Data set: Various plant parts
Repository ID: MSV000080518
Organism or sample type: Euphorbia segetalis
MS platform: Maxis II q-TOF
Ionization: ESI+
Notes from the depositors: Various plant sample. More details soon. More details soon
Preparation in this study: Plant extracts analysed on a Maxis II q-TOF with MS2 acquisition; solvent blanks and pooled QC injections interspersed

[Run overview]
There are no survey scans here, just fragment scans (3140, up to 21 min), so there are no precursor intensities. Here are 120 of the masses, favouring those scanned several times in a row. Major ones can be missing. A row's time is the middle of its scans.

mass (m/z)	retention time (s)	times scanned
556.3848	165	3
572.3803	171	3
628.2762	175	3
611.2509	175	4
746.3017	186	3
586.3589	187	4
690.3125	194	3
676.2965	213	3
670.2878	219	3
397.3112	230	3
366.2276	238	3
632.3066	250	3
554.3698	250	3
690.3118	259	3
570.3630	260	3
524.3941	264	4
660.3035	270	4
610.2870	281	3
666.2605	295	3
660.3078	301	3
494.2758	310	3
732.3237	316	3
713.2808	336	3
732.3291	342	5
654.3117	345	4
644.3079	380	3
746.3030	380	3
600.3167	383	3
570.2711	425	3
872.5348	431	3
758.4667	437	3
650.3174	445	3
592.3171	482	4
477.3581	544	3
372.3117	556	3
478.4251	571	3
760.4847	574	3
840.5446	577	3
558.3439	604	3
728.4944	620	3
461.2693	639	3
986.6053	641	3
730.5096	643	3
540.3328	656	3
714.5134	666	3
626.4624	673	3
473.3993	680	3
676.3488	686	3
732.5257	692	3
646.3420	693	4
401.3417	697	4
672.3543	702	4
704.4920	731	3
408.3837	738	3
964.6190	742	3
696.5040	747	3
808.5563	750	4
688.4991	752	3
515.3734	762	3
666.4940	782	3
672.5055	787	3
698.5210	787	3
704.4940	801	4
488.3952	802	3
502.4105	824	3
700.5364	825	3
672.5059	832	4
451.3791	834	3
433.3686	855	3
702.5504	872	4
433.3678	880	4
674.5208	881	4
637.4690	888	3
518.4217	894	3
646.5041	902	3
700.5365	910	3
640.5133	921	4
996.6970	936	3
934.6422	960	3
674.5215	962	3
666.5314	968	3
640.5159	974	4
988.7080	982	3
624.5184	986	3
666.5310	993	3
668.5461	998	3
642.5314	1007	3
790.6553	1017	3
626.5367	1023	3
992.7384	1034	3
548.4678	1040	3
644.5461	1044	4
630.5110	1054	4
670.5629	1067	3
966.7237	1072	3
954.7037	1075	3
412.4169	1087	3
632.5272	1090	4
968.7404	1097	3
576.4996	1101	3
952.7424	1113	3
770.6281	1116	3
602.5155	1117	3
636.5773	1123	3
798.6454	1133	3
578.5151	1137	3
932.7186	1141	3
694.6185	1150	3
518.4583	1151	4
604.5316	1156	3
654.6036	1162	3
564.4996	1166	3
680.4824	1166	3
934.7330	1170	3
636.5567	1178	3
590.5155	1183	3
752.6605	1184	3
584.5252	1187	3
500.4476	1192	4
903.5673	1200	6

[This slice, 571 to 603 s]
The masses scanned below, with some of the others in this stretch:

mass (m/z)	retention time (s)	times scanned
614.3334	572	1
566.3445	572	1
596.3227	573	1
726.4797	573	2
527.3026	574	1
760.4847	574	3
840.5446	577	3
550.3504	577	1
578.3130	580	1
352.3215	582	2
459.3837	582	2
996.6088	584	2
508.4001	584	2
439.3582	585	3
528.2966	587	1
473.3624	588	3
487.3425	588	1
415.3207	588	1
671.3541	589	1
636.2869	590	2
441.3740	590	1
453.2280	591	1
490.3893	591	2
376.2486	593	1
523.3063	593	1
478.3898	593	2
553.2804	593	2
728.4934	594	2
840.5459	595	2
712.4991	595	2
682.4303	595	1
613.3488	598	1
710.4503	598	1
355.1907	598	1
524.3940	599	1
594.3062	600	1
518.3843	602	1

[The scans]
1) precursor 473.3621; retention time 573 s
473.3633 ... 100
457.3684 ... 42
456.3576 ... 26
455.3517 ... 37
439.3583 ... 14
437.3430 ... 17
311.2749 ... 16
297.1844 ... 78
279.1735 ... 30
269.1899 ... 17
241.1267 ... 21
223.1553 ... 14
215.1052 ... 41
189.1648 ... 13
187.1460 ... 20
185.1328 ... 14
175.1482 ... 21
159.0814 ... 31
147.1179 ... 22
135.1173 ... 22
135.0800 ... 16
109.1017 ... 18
Composition C30H49O4+; not identified further.

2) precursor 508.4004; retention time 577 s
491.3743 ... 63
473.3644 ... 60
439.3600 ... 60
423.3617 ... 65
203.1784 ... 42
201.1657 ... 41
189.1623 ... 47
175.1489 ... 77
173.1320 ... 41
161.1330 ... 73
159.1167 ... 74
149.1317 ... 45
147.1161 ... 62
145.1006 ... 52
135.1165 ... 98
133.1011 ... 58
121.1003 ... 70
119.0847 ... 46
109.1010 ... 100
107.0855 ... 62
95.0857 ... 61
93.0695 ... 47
Likely formula C30H50O5 ([M+NH4]+, ion C30H54NO5+). Estimated probability 0.96.
Annotated peaks: 93.0695 C7H9+; 95.0857 C7H11+; 107.0855 C8H11+; 109.1010 C8H13+; 119.0847 C9H11+; 135.1165 C10H15+; 145.1006 C11H13+; 147.1161 C11H15+; 149.1317 C11H17+; 159.1167 C12H15+; 161.1330 C12H17+; 173.1320 C13H17+; 203.1784 C15H23+; 491.3743 C30H51O5+ loss of NH3

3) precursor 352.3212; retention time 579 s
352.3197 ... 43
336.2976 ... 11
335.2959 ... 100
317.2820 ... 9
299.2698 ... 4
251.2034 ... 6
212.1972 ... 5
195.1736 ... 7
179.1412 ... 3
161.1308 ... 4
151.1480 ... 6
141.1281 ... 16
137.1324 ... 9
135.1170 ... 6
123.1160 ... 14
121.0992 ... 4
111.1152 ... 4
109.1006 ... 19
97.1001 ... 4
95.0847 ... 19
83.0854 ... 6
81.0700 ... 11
Composition C22H42NO2+; not identified further. A better scan would help confirm this.

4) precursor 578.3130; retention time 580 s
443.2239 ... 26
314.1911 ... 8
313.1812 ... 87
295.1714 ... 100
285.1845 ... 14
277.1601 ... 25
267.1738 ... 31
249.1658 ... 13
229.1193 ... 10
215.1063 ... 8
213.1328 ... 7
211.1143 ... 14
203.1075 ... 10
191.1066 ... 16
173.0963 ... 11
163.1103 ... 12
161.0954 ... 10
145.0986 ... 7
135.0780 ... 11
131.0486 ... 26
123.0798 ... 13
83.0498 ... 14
Formula: undetermined. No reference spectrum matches.

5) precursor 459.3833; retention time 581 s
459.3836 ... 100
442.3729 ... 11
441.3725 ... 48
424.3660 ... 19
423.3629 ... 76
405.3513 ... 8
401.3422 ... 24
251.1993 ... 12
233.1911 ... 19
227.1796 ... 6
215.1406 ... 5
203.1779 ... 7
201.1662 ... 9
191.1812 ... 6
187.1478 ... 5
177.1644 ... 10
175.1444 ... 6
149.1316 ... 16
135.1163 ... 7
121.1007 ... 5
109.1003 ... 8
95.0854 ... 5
Composition C30H51O3+; not identified further. Estimated probability 1.00.
Annotated peaks: 95.0854 C7H11+; 109.1003 C8H13+; 135.1163 C10H15+; 149.1316 C11H17+; 187.1478 C14H19+; 227.1796 C17H23+; 251.1993 C16H27O2+; 401.3422 C27H45O2+ loss of C3H6O; 405.3513 C30H45+ loss of 3 H2O; 423.3629 C30H47O+ loss of 2 H2O; 441.3725 C30H49O2+ loss of H2O; 459.3836 precursor

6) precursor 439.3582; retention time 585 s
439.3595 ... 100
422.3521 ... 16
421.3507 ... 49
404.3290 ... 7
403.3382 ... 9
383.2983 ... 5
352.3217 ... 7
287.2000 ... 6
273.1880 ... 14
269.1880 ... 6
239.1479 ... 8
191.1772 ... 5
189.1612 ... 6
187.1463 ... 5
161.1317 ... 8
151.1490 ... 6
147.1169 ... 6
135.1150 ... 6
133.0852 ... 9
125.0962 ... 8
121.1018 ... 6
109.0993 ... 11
By mass alone: 161.1317 C12H17+, 147.1169 C11H15+, 125.0962 C8H13O+. Formula: undetermined. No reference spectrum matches.

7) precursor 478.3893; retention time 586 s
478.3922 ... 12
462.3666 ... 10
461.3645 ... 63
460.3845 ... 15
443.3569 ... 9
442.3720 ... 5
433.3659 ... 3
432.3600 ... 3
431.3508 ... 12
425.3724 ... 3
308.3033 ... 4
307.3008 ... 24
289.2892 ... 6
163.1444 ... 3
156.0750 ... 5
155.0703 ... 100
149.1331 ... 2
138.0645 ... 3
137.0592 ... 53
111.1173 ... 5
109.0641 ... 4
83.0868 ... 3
Composition C29H52NO4+; not identified further. A better scan would help confirm this. Estimated probability 0.93.
Annotated peaks: 111.1173 C8H15+; 137.0592 C8H9O2+; 155.0703 C8H11O3+; 289.2892 C21H37+; 431.3508 C28H47O3+ loss of CH5NO; 478.3922 precursor

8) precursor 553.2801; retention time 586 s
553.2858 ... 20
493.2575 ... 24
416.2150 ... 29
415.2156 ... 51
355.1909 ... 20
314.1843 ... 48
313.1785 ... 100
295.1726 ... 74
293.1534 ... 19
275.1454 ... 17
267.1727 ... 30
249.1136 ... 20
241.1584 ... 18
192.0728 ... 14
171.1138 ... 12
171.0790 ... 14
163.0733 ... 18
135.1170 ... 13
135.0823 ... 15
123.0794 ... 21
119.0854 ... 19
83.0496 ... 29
Precursor loses C2H4O2 to 493.2575. By mass alone: 135.1170 C10H15+, 119.0854 C9H11+, 83.0496 C5H7O+. Formula: undetermined. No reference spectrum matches.

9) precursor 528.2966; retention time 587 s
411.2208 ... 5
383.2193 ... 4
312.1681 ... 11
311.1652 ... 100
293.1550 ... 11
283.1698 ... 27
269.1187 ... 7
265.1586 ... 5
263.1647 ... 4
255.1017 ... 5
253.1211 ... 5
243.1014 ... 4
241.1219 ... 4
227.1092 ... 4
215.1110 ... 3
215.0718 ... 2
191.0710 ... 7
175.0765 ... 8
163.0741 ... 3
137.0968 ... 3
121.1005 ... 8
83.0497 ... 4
Composition C30H42NO7+; not identified further.

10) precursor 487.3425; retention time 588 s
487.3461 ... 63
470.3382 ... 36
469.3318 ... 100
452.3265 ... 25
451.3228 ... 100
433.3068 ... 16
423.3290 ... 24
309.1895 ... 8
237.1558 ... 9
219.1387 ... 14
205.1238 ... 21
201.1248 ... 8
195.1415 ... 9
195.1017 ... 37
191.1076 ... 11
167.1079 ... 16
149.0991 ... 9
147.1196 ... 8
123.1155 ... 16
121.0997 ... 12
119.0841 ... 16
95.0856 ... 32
Precursor loses H2O to 469.3318. By mass alone: 95.0856 C7H11+. Formula: undetermined. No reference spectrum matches.

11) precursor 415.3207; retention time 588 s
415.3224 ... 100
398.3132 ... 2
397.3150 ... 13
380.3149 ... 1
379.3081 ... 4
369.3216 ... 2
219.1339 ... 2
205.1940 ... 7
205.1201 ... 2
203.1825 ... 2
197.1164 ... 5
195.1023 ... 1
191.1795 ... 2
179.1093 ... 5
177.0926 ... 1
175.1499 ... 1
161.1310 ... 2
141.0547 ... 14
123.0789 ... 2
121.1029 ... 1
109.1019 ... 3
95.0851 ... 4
By mass alone: 141.0547 C7H9O3+, 95.0851 C7H11+. Formula: undetermined. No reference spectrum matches.

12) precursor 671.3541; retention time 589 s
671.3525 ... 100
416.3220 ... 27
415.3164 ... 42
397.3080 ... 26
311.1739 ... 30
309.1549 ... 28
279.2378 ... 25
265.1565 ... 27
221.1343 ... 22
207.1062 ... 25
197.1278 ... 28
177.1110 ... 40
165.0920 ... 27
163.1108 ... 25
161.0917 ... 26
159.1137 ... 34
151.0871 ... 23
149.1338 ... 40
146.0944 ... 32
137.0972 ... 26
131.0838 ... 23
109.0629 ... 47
Tentative composition C36H51N2O10+. Another ion of the same compound would help confirm this.

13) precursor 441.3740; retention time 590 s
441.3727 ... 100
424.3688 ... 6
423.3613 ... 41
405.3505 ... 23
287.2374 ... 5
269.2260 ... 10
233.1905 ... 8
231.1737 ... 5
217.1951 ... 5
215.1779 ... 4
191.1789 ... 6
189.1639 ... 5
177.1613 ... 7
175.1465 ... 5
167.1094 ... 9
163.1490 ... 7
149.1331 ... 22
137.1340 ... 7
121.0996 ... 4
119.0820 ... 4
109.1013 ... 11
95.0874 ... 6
Composition C30H49O2+; not identified further. Estimated probability 1.00. Likely class: Prenol lipids.
Candidates, with the chance of each: Protopanaxatriol, CC(C)=CCCC(C)(O)C1CCC2(C)C1C(O)CC1C3(C)CCC(O)C(C)(C)C3C(O)CC12C as [M+H-2H2O]+ (6%); soyasapogenol B, CC1(C)CC(O)C2(C)CCC3(C)C(=CCC4C5(C)CCC(O)C(C)(CO)C5CCC43C)C2C1 as [M+H-H2O]+ (4%); none of these (90%)
Annotated peaks: 109.1013 C8H13+; 189.1639 C14H21+; 191.1789 C14H23+; 215.1779 C16H23+; 217.1951 C16H25+; 231.1737 C16H23O+; 233.1905 C16H25O+; 269.2260 C20H29+; 287.2374 C20H31O+; 405.3505 C30H45+ loss of 2 H2O; 423.3613 C30H47O+ loss of H2O; 424.3688 C30H48O+•; 441.3727 precursor

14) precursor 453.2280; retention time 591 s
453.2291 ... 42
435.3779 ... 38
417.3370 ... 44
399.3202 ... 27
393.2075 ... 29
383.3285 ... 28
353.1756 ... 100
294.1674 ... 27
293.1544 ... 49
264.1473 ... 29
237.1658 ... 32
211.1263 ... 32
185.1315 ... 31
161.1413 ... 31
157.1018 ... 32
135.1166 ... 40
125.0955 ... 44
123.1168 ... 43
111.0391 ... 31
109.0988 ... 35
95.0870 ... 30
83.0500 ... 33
Tentative composition C27H33O6+.

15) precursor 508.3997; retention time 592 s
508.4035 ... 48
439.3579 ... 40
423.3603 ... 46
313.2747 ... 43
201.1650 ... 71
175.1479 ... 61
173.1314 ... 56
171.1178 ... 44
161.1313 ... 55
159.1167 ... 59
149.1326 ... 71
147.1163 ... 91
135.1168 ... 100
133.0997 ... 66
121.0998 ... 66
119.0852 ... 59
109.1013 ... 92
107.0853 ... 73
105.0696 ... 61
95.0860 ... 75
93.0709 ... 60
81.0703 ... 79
Composition C30H54NO5+; not identified further. Estimated probability 0.99.
Annotated peaks: 81.0703 C6H9+; 95.0860 C7H11+; 105.0696 C8H9+; 107.0853 C8H11+; 109.1013 C8H13+; 119.0852 C9H11+; 135.1168 C10H15+; 147.1163 C11H15+; 149.1326 C11H17+; 159.1167 C12H15+; 161.1313 C12H17+; 173.1314 C13H17+; 175.1479 C13H19+; 313.2747 C22H35N+•; 508.4035 precursor

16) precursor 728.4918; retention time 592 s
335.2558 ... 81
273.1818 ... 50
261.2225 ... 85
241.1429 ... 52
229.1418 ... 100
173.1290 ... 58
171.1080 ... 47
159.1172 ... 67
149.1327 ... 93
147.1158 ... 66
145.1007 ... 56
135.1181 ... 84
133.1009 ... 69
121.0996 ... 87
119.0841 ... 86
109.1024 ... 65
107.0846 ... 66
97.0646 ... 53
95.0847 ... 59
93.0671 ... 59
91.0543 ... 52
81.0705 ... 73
Tentative composition C39H70NO11+. A better scan would help confirm this.

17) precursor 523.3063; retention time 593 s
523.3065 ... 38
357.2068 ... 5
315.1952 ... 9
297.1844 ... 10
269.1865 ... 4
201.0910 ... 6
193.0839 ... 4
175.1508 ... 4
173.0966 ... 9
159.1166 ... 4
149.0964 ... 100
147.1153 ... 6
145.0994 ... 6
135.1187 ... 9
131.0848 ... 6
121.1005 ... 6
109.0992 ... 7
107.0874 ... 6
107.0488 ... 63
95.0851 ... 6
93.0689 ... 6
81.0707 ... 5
Tentative composition C32H43O6+. Estimated probability 0.57.
Annotated peaks: 93.0689 C7H9+; 95.0851 C7H11+; 107.0488 C7H7O+; 131.0848 C10H11+; 149.0964 C10H13O+; 159.1166 C12H15+; 173.0966 C12H13O+; 201.0910 C13H13O2+; 297.1844 C20H25O2+; 315.1952 C20H27O3+; 357.2068 C22H29O4+; 523.3065 precursor

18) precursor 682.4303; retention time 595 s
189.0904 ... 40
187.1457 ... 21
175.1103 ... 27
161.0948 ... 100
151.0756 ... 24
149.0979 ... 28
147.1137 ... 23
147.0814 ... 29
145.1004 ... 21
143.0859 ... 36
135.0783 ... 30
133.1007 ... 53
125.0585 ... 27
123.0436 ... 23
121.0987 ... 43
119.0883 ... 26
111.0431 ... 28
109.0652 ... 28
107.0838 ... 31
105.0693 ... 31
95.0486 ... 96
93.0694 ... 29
By mass alone: 151.0756 C9H11O2+, 145.1004 C11H13+, 143.0859 C11H11+, 109.0652 C7H9O+, 105.0693 C8H9+, 93.0694 C7H9+. Formula: undetermined. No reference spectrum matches.

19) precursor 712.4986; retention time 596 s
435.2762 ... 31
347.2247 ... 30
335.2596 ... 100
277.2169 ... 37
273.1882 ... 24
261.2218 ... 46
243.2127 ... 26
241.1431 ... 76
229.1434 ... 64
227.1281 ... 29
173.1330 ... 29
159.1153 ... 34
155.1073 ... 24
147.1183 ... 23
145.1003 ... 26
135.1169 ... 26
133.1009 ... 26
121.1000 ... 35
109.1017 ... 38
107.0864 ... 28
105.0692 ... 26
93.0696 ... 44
By mass alone: 145.1003 C11H13+, 135.1169 C10H15+, 109.1017 C8H13+, 105.0692 C8H9+, 93.0696 C7H9+. Formula: undetermined. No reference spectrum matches.

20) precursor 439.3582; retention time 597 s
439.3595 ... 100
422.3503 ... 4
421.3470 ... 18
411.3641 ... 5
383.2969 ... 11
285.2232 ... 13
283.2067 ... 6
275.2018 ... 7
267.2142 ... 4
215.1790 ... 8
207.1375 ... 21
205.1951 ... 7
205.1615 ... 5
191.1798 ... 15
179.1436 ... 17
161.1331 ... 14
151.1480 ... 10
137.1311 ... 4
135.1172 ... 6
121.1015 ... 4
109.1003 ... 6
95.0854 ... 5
Precursor loses H2O to 421.3470. By mass alone: 151.1480 C11H19+, 135.1172 C10H15+, 109.1003 C8H13+, 95.0854 C7H11+. Formula: undetermined. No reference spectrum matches.

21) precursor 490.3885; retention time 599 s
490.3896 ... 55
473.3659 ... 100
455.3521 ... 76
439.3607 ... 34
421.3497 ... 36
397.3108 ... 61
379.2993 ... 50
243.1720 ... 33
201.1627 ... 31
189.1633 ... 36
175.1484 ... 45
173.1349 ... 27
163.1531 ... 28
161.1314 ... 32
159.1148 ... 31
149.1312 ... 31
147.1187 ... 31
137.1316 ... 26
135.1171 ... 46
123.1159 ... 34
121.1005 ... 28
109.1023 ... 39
Composition C30H52NO4+; not identified further.

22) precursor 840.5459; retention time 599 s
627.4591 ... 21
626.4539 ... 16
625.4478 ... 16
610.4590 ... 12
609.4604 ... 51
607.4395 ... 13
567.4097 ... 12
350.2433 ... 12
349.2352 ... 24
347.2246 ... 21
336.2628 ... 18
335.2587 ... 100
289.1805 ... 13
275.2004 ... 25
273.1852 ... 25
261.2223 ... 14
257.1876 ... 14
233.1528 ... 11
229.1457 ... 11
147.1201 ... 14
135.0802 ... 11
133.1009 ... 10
By mass alone: 135.0802 C9H11O+. Formula: undetermined. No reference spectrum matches.

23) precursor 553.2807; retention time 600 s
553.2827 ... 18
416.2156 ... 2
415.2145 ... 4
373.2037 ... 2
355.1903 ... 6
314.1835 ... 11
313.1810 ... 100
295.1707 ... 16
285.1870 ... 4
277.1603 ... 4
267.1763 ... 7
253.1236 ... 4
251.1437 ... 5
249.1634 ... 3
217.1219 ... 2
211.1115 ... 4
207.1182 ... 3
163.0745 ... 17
Candidate ion formulas, none certain: C27H46NaO8S+, score 0.24. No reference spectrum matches.

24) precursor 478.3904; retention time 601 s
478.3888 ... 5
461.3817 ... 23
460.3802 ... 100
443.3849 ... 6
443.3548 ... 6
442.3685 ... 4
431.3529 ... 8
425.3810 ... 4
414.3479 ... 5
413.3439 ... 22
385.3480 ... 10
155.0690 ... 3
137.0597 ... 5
Tentative composition C29H52NO4+. A better scan would help confirm this.

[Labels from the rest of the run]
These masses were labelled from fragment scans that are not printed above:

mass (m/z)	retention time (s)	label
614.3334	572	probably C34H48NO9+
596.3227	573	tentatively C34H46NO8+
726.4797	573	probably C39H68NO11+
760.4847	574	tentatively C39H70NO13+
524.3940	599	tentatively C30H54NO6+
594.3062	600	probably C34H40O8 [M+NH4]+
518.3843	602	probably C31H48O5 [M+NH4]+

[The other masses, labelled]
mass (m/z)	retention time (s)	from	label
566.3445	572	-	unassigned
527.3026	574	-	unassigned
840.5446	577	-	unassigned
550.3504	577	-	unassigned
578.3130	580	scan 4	unassigned
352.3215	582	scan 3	probably C22H42NO2+
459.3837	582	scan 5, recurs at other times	C30H51O3+ (perhaps background, or a peak's tail)
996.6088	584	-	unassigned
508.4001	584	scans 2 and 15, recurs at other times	probably C30H50O5 [M+NH4]+ (perhaps background, or a peak's tail)
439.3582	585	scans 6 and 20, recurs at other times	unassigned (perhaps background, or a peak's tail)
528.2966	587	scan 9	probably C30H42NO7+
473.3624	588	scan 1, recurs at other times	probably C30H49O4+ (perhaps background, or a peak's tail)
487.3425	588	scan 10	unassigned
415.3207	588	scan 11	unassigned
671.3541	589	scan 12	tentatively C36H51N2O10+
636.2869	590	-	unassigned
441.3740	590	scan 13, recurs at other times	C30H49O2+ (perhaps background, or a peak's tail)
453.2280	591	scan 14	tentatively C27H33O6+
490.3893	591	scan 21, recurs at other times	probably C30H52NO4+ (perhaps background, or a peak's tail)
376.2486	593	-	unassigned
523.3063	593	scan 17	tentatively C32H43O6+
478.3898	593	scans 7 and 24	probably C29H52NO4+
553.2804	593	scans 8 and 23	unassigned
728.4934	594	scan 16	tentatively C39H70NO11+
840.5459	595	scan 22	unassigned
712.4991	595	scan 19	unassigned
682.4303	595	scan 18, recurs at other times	unassigned (perhaps background, or a peak's tail)
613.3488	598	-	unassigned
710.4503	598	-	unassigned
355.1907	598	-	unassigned